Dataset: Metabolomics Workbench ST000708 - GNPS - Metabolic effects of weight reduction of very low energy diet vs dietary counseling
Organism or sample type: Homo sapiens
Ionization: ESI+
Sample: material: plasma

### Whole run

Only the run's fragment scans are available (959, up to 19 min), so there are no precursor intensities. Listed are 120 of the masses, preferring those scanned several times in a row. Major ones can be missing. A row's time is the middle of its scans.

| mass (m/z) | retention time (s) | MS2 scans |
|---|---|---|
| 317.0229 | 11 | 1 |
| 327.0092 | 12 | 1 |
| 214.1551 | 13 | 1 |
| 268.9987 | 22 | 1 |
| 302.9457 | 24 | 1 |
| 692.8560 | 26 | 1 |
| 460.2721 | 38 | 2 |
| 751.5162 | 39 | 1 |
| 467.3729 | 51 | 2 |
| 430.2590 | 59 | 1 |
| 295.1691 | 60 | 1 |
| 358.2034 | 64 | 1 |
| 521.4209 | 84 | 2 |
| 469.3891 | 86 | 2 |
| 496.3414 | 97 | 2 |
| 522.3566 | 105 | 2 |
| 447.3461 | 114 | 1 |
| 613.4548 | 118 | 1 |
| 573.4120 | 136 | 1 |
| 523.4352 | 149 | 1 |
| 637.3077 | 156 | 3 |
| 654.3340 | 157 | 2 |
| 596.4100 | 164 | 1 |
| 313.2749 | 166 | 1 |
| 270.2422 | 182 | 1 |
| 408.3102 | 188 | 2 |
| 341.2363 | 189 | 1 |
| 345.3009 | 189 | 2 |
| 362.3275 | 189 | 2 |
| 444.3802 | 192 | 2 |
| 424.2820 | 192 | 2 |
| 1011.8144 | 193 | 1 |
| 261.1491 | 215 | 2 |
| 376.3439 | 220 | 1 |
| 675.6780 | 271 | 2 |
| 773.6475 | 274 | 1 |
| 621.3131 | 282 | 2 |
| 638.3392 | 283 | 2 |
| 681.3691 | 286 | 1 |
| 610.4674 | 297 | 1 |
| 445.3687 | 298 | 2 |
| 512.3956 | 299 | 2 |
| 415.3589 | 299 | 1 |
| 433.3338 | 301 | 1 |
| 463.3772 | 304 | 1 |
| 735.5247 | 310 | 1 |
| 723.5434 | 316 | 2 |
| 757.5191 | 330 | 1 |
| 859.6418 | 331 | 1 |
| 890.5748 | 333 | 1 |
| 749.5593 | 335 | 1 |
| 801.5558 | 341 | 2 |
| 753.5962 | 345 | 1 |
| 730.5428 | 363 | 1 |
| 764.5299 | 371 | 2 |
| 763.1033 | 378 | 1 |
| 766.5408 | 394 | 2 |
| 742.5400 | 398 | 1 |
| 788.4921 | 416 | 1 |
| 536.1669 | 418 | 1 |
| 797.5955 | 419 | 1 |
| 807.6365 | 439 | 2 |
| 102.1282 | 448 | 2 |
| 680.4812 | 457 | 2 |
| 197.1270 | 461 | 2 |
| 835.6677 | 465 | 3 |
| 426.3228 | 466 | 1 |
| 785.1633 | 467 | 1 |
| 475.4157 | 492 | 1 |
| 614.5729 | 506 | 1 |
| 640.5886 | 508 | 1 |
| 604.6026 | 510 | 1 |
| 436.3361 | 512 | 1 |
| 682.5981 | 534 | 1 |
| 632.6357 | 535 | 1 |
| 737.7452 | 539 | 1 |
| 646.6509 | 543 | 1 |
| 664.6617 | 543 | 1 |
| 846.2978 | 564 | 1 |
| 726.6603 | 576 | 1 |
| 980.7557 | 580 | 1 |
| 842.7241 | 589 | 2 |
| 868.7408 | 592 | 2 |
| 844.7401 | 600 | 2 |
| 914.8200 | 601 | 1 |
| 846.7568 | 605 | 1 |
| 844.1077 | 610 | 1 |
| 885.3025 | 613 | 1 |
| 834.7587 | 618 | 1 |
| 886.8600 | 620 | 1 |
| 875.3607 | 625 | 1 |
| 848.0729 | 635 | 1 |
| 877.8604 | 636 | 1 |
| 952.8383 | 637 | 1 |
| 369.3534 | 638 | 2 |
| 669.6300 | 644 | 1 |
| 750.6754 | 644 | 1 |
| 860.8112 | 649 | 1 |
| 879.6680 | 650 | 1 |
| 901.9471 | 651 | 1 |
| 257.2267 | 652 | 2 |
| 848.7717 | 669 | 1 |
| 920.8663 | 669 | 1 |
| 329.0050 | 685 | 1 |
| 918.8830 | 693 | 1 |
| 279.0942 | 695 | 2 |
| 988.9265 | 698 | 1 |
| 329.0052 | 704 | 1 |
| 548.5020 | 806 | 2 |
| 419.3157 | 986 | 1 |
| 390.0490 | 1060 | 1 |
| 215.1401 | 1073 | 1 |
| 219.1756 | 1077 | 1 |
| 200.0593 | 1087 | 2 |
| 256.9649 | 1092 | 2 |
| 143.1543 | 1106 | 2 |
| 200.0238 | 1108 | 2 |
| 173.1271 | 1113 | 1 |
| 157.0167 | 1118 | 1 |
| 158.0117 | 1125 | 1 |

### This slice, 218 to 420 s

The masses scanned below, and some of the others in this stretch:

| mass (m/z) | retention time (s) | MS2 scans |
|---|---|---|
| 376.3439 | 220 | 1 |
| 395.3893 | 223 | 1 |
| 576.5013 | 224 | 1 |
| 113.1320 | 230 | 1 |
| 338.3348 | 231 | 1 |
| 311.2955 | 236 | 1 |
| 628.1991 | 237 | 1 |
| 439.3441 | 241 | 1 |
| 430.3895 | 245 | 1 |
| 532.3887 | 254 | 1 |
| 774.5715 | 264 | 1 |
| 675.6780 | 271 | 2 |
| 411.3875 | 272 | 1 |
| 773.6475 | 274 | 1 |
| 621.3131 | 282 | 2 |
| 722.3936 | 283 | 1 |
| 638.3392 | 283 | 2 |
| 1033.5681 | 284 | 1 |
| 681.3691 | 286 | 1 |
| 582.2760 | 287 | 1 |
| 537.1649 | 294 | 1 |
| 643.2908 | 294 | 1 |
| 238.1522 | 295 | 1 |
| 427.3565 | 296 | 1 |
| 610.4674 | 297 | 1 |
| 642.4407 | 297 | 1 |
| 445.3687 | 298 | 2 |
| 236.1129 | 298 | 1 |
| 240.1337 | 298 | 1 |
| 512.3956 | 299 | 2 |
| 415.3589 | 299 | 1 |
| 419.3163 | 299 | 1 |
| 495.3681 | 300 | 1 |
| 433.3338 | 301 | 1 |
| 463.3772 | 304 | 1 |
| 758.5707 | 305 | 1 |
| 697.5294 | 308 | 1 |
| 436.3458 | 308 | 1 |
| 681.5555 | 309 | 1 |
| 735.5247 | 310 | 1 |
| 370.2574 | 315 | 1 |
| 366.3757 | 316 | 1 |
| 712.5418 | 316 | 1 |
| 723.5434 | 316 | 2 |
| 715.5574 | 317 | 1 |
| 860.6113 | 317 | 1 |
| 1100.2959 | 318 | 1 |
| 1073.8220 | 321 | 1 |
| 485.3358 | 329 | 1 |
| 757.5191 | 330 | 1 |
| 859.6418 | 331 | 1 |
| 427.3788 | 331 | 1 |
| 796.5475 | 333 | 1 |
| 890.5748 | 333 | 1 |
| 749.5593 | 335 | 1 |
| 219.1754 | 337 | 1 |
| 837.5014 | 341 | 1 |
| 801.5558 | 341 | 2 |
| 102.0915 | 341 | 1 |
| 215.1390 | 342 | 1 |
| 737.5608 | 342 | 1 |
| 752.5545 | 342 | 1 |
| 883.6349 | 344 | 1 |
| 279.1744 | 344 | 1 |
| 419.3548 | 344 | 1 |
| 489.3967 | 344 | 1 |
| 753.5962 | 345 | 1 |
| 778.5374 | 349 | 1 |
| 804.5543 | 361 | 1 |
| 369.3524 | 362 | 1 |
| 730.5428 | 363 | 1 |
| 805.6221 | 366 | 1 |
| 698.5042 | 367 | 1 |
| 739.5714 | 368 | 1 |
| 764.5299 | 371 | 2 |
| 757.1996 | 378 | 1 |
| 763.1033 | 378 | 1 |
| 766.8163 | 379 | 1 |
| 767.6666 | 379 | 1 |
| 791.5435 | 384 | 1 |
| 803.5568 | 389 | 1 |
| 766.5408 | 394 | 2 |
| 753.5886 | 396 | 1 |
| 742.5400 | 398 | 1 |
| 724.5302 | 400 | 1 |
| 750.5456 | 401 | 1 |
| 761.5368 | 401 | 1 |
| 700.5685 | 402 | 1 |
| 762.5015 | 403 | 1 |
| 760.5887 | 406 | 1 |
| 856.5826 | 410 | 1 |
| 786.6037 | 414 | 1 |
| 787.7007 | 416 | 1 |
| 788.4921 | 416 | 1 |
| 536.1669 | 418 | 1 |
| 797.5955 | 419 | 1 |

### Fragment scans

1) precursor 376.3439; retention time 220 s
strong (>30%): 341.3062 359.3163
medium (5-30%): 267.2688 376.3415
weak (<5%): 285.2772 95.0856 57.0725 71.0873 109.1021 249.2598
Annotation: Likely formula C21H42O4 ([M+NH4]+, ion C21H46NO4+). Class: Glycerolipids.
Peaks: 376.3415 C21H46NO4+ (precursor); 359.3163 C21H43O4+; 341.3062 C21H41O3+; 267.2688 C18H35O+

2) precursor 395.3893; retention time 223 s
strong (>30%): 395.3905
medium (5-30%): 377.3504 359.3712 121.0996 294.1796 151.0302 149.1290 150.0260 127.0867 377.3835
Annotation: Formula: undetermined. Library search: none.

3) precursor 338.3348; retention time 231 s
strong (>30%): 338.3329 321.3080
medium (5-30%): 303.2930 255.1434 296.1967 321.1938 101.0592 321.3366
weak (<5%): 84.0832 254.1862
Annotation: Best ion formula, uncertain: C22H42NO+. What was isolated is the M+2 isotope of that ion.

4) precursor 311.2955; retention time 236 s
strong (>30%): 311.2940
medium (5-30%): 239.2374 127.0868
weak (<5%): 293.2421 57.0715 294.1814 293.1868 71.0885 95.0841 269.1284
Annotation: Best ion formula, uncertain: C20H39O2+.

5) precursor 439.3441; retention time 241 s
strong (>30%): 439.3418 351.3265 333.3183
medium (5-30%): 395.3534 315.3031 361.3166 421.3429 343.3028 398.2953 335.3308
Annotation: Likely formula C26H46O5 ([M+H]+, ion C26H47O5+).
Ranked candidates for C26H46O5 [M+H]+: CCCCCCCCCCCCCCCCCC=C1CC(CO)(COC(C)=O)OC1=O 0.46; none of these 0.54
Peaks: 439.3418 C26H47O5+ (precursor); 395.3534 C25H47O3+; 351.3265 C23H43O2+; 343.3028 C24H39O+; 335.3308 C23H43O+; 333.3183 C23H41O+; 315.3031 C23H39+

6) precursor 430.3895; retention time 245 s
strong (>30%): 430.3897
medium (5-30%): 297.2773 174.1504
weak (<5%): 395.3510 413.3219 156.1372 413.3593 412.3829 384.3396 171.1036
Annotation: Ion formula C25H52NO4+; adduct and structure open. A better scan would help confirm this.

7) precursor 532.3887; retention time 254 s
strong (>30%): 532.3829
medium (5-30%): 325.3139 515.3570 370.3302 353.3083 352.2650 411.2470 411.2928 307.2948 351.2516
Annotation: Formula: undetermined. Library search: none.

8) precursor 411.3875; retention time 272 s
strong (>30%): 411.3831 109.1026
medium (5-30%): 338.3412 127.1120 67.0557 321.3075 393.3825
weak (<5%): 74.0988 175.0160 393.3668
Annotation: Best ion formula, uncertain: C26H51O3+. A better scan would help confirm this.
Peaks: 411.3831 C26H51O3+ (precursor); 127.1120 C8H15O+; 109.1026 C8H13+

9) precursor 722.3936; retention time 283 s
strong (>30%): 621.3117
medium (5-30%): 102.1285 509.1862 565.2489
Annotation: Small ions: 102.1285 C6H16N+. Candidate ion formulas, none certain: C34H60NO15+ 0.16. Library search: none.

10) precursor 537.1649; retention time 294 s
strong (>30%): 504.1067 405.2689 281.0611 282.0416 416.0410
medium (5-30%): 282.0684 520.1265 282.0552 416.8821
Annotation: Candidate ion formulas, none certain: C26H35BrKN4O+ 0.47. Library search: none.

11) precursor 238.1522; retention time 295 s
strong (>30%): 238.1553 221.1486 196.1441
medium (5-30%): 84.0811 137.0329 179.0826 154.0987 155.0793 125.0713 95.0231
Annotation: Small ions: 84.0811 C5H10N+. Possible markers: 84.0811 (lysine or pipecolate immonium). Formula: undetermined. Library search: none.

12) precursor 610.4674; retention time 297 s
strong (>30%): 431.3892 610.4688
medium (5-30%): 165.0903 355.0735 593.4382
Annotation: Tentatively Cc1c(C)c2c(c(C)c1OC1OC(CO)C(O)C(O)C1O)CCC(C)(CCCC(C)CCCC(C)CCCC(C)C)O2 or a related isomer (C35H60O7, [M+NH4]+). Class: Prenol lipids.
Peaks: 610.4688 C35H64NO7+ (precursor); 593.4382 C35H61O7+; 431.3892 C29H51O2+; 165.0903 C10H13O2+

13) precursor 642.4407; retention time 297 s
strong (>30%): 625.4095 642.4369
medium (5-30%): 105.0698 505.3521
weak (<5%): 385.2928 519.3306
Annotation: Best ion formula, uncertain: C38H60NO7+.
Ranked candidates for C38H56O7 [M+NH4]+: CCCCCCCCCCCCCCCC(=O)OCC(O)C1OC(c2ccc(C)cc2)OC2COC(c3ccc(C)cc3)OC21 (in silico) 0.10; none of these 0.90
Peaks: 642.4369 C38H60NO7+ (precursor); 625.4095 C38H57O7+; 505.3521 C30H49O6+; 105.0698 C8H9+

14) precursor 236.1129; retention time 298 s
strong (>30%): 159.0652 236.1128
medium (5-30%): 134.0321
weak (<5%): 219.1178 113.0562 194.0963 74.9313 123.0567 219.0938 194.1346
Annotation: Likely triacetin, CC(=O)OCC(COC(C)=O)OC(C)=O or a close isomer (C9H14O6, [M+NH4]+).
Ranked candidates for C9H14O6 [M+NH4]+: triacetin, CC(=O)OCC(COC(C)=O)OC(C)=O 0.39; none of these 0.61
Peaks: 236.1128 C9H18NO6+ (precursor); 159.0652 C7H11O4+

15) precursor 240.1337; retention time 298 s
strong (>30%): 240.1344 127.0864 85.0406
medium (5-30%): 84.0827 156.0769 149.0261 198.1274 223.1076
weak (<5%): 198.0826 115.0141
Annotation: Best ion formula, uncertain: C11H18N3O3+.
Peaks: 240.1344 C11H18N3O3+ (precursor); 223.1076 C11H15N2O3+; 156.0769 C6H10N3O2+; 127.0864 C6H11N2O+; 115.0141 C3H3N2O3+; 85.0406 C3H5N2O+

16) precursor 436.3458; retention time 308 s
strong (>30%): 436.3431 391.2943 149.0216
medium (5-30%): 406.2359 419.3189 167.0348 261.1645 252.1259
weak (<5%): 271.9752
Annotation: Best ion formula, uncertain: C26H46NO4+. A better scan would help confirm this. Much of the strong signal is not assigned to this ion.

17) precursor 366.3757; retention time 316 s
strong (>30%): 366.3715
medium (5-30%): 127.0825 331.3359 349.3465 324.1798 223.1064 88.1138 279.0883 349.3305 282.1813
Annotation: Best ion formula, uncertain: C24H48NO+. A better scan would help confirm this.

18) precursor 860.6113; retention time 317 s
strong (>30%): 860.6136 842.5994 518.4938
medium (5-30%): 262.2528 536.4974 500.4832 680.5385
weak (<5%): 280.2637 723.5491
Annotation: Tentatively the lipid Hex2Cer 34:2;O2 (C46H85NO13, [M+H]+).
Peaks: 860.6136 C46H86NO13+ (precursor); 842.5994 C46H84NO12+; 518.4938 C34H64NO2+; 500.4832 C34H62NO+; 262.2528 C18H32N+

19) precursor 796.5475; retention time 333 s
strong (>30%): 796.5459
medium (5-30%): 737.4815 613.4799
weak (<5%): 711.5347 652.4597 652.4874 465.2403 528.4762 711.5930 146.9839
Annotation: Ion formula C42H80NNaO9P+; adduct and structure open.
Peaks: 796.5459 C42H80NNaO9P+ (precursor); 652.4597 C33H67NO9P+; 465.2403 C23H39NaO6P+; 146.9839 C4H4O4P+

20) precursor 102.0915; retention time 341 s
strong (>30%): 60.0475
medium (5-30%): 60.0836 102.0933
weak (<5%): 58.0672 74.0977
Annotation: Best ion formula, uncertain: C5H12NO+. Much of the strong signal is not assigned to this ion.

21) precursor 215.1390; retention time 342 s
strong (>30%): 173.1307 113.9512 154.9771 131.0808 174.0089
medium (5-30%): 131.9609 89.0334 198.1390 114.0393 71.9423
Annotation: Best ion formula, uncertain: C10H19N2O3+. This ion alone may not settle the call. Much of the strong signal is not assigned to this ion.

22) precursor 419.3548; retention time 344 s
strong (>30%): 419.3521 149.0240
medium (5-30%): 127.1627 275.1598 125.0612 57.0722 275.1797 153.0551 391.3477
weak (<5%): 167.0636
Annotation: Best ion formula, uncertain: C27H47O3+.

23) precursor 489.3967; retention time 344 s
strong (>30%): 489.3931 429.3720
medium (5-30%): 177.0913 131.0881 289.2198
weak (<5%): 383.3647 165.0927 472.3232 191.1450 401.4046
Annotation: Ion formula C31H53O4+; adduct and structure open. Class: Prenol lipids. A better scan would help confirm this.
Peaks: 489.3931 C31H53O4+ (precursor); 429.3720 C29H49O2+; 191.1450 C13H19O+; 177.0913 C11H13O2+; 165.0927 C10H13O2+

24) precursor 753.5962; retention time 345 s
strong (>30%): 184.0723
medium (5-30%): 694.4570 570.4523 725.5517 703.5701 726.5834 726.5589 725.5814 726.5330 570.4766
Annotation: Best ion formula, uncertain: C43H82N2O6P+.

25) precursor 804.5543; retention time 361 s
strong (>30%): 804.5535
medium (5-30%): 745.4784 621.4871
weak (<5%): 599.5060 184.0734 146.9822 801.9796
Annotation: Likely formula C44H80NO8P ([M+Na]+, ion C44H80NNaO8P+). Class: Glycerophospholipids.
Peaks: 804.5535 C44H80NNaO8P+ (precursor); 745.4784 C41H71NaO8P+; 146.9822 C2H5NaO4P+

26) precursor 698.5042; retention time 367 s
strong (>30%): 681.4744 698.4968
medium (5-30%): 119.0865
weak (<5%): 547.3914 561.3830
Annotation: Best ion formula, uncertain: C42H68NO7+.
Ranked candidates for C42H64O7 [M+NH4]+: CCCCCCCCCCCCCCCCCC(=O)OCC(O)C1OC(c2ccc(C)c(C)c2)OC2COC(c3ccc(C)c(C)c3)OC21 0.14; none of these 0.86
Peaks: 698.4968 C42H68NO7+ (precursor); 681.4744 C42H65O7+; 119.0865 C9H11+

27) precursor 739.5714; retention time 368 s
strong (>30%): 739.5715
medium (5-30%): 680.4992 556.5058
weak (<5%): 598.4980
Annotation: Probably SM 35:1;O2, C40H81N2O6P, as [M+Na]+.
Peaks: 739.5715 C40H81N2NaO6P+ (precursor); 680.4992 C37H72NNaO6P+

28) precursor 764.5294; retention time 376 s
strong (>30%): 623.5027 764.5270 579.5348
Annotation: Best ion formula, uncertain: C43H75NO8P+. A better scan would help confirm this.

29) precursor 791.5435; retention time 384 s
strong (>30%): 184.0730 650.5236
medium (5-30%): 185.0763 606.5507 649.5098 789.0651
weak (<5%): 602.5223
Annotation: Best ion formula, uncertain: C45H77NO8P+. What was isolated is the M+1 isotope of that ion.

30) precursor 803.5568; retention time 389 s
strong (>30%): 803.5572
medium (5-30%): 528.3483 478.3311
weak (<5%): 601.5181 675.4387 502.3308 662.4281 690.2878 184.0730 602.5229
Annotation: Best ion formula, uncertain: C45H81NaO8P+. This ion alone may not settle the call.

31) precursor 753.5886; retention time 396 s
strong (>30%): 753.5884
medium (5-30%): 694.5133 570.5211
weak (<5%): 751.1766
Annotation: Probably SM 36:1;O2, C41H83N2O6P, as [M+Na]+.
Peaks: 753.5884 C41H83N2NaO6P+ (precursor); 694.5133 C38H74NNaO6P+

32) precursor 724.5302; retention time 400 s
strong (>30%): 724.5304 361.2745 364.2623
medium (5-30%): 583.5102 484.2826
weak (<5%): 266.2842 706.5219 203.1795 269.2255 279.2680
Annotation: Tentatively the lipid PE O-36:5 (C41H74NO7P, [M+H]+).
Peaks: 724.5304 C41H75NO7P+ (precursor); 706.5219 C41H73NO6P+; 583.5102 C39H67O3+; 484.2826 C25H43NO6P+; 361.2745 C23H37O3+; 266.2842 C18H36N+; 203.1795 C15H23+

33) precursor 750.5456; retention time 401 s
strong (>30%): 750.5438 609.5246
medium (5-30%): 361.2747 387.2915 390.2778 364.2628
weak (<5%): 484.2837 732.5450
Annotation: Ion formula C43H77NO7P+; adduct and structure open.

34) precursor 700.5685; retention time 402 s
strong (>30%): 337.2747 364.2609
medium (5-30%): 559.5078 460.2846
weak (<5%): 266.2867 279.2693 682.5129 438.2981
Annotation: Candidate ion formulas, none certain: C40H79NO6P+ 0.47. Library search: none.

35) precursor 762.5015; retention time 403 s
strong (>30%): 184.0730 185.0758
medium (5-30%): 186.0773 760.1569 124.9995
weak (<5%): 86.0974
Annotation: Best ion formula, uncertain: C41H74NNaO8P+. Class: Glycerophospholipids.

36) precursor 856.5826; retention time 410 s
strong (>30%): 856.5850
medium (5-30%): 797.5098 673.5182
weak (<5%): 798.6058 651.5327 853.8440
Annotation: Likely formula C48H84NO8P ([M+Na]+, ion C48H84NNaO8P+). Class: Glycerophospholipids.
Peaks: 856.5850 C48H84NNaO8P+ (precursor); 797.5098 C45H75NaO8P+

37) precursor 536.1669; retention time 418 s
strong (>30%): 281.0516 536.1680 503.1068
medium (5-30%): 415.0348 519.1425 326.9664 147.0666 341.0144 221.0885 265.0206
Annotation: Likely siloxane background ion.

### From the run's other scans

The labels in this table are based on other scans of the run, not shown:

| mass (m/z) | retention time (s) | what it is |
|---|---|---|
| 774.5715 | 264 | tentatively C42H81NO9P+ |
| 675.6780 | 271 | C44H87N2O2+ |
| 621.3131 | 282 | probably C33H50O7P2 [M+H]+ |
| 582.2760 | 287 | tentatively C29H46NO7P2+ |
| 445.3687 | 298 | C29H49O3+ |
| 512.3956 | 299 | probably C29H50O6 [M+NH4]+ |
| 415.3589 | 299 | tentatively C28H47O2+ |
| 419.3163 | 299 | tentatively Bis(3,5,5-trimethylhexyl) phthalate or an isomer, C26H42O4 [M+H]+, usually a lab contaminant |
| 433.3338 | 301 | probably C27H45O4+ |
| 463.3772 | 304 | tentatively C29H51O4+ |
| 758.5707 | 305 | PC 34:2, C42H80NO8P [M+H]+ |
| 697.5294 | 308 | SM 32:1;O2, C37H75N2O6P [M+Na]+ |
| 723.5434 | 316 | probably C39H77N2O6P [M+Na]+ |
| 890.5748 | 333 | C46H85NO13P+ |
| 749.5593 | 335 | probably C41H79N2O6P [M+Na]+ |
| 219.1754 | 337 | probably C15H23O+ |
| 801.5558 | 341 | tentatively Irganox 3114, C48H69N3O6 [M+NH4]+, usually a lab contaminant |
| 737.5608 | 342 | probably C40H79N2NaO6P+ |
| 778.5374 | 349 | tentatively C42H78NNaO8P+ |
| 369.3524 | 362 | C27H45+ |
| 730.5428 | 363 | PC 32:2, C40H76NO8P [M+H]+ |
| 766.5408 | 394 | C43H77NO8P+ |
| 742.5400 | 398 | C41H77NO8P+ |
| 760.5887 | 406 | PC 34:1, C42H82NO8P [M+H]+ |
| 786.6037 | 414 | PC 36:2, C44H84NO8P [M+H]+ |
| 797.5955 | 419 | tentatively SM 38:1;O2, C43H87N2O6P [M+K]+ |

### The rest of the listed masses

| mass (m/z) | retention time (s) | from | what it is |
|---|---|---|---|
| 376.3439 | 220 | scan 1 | probably C21H42O4 [M+NH4]+ |
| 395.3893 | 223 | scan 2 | not assigned |
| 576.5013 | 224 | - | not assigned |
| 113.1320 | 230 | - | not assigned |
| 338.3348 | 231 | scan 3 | perhaps an isotope peak of C22H42NO+ |
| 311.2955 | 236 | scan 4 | tentatively C20H39O2+ |
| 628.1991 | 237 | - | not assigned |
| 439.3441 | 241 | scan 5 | probably C26H46O5 [M+H]+ |
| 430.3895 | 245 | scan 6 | probably C25H52NO4+ |
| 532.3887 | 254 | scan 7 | not assigned |
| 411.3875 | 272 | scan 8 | tentatively C26H51O3+ |
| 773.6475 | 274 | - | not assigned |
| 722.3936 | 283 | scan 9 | not assigned |
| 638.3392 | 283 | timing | probably [M+NH4]+ of the molecule that gives 621.3131 (C33H50O7P2) |
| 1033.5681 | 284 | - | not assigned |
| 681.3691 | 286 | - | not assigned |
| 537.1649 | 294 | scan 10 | not assigned |
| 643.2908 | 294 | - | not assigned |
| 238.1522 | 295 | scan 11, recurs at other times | not assigned (perhaps background, or a peak's tail) |
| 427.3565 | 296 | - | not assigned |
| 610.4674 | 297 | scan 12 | tentatively Cc1c(C)c2c(c(C)c1OC1OC(CO)C(O)C(O)C1O)CCC(C)(CCCC(C)CCCC(C)CCCC(C)C)O2 or an isomer, C35H60O7 [M+NH4]+ |
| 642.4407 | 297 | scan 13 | tentatively C38H60NO7+ |
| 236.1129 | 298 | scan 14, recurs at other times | likely triacetin or an isomer, C9H14O6 [M+NH4]+ (perhaps background, or a peak's tail) |
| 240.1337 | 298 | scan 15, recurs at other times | tentatively C11H18N3O3+ (perhaps background, or a peak's tail) |
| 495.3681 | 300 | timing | probably [M+H]+ of the molecule that gives 512.3956 (C29H50O6) |
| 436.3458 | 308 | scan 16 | tentatively C26H46NO4+ (the spectrum may be mixed) |
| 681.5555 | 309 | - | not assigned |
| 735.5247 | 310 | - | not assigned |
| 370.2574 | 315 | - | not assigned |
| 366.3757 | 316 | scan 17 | tentatively C24H48NO+ |
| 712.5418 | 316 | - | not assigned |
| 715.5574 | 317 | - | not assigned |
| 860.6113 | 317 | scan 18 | tentatively Hex2Cer 34:2;O2, C46H85NO13 [M+H]+ |
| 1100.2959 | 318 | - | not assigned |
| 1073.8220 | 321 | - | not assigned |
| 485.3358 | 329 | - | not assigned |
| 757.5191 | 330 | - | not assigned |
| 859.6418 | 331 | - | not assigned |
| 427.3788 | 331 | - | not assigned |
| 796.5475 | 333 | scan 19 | C42H80NNaO9P+ |
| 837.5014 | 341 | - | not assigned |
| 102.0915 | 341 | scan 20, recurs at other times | tentatively C5H12NO+ (the spectrum may be mixed) (perhaps background, or a peak's tail) |
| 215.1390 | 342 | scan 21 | tentatively C10H19N2O3+ (the spectrum may be mixed) |
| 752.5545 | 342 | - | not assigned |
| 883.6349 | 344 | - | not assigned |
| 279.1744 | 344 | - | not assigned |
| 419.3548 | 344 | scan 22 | tentatively C27H47O3+ |
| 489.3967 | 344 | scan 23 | probably C31H53O4+ |
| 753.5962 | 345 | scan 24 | tentatively C43H82N2O6P+ |
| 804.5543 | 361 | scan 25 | probably C44H80NO8P [M+Na]+ |
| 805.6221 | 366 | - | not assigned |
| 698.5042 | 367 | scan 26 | tentatively C42H68NO7+ |
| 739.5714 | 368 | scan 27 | likely SM 35:1;O2, C40H81N2O6P [M+Na]+ |
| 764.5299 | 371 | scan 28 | tentatively C43H75NO8P+ |
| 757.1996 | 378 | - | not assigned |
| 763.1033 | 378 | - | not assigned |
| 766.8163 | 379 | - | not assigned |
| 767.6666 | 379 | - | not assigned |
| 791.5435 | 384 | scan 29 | perhaps an isotope peak of C45H77NO8P+ |
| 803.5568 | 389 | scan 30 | tentatively C45H81NaO8P+ |
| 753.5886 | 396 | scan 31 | likely SM 36:1;O2, C41H83N2O6P [M+Na]+ |
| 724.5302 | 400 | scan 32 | tentatively PE O-36:5, C41H74NO7P [M+H]+ |
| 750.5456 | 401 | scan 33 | probably C43H77NO7P+ |
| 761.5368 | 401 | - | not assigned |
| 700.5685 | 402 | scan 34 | not assigned |
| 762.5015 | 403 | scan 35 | tentatively C41H74NNaO8P+ |
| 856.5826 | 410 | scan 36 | probably C48H84NO8P [M+Na]+ |
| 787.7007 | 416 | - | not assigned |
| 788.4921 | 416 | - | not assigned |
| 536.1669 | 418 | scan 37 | probably a siloxane background ion |

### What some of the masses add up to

- At 282 s, 2 masses probably come from one molecule, C33H50O7P2: 621.3131 [M+H]+ and 638.3392 [M+NH4]+.
- At 299 s, 2 masses probably come from one molecule, C29H50O6: 512.3956 [M+NH4]+ and 495.3681 [M+H]+.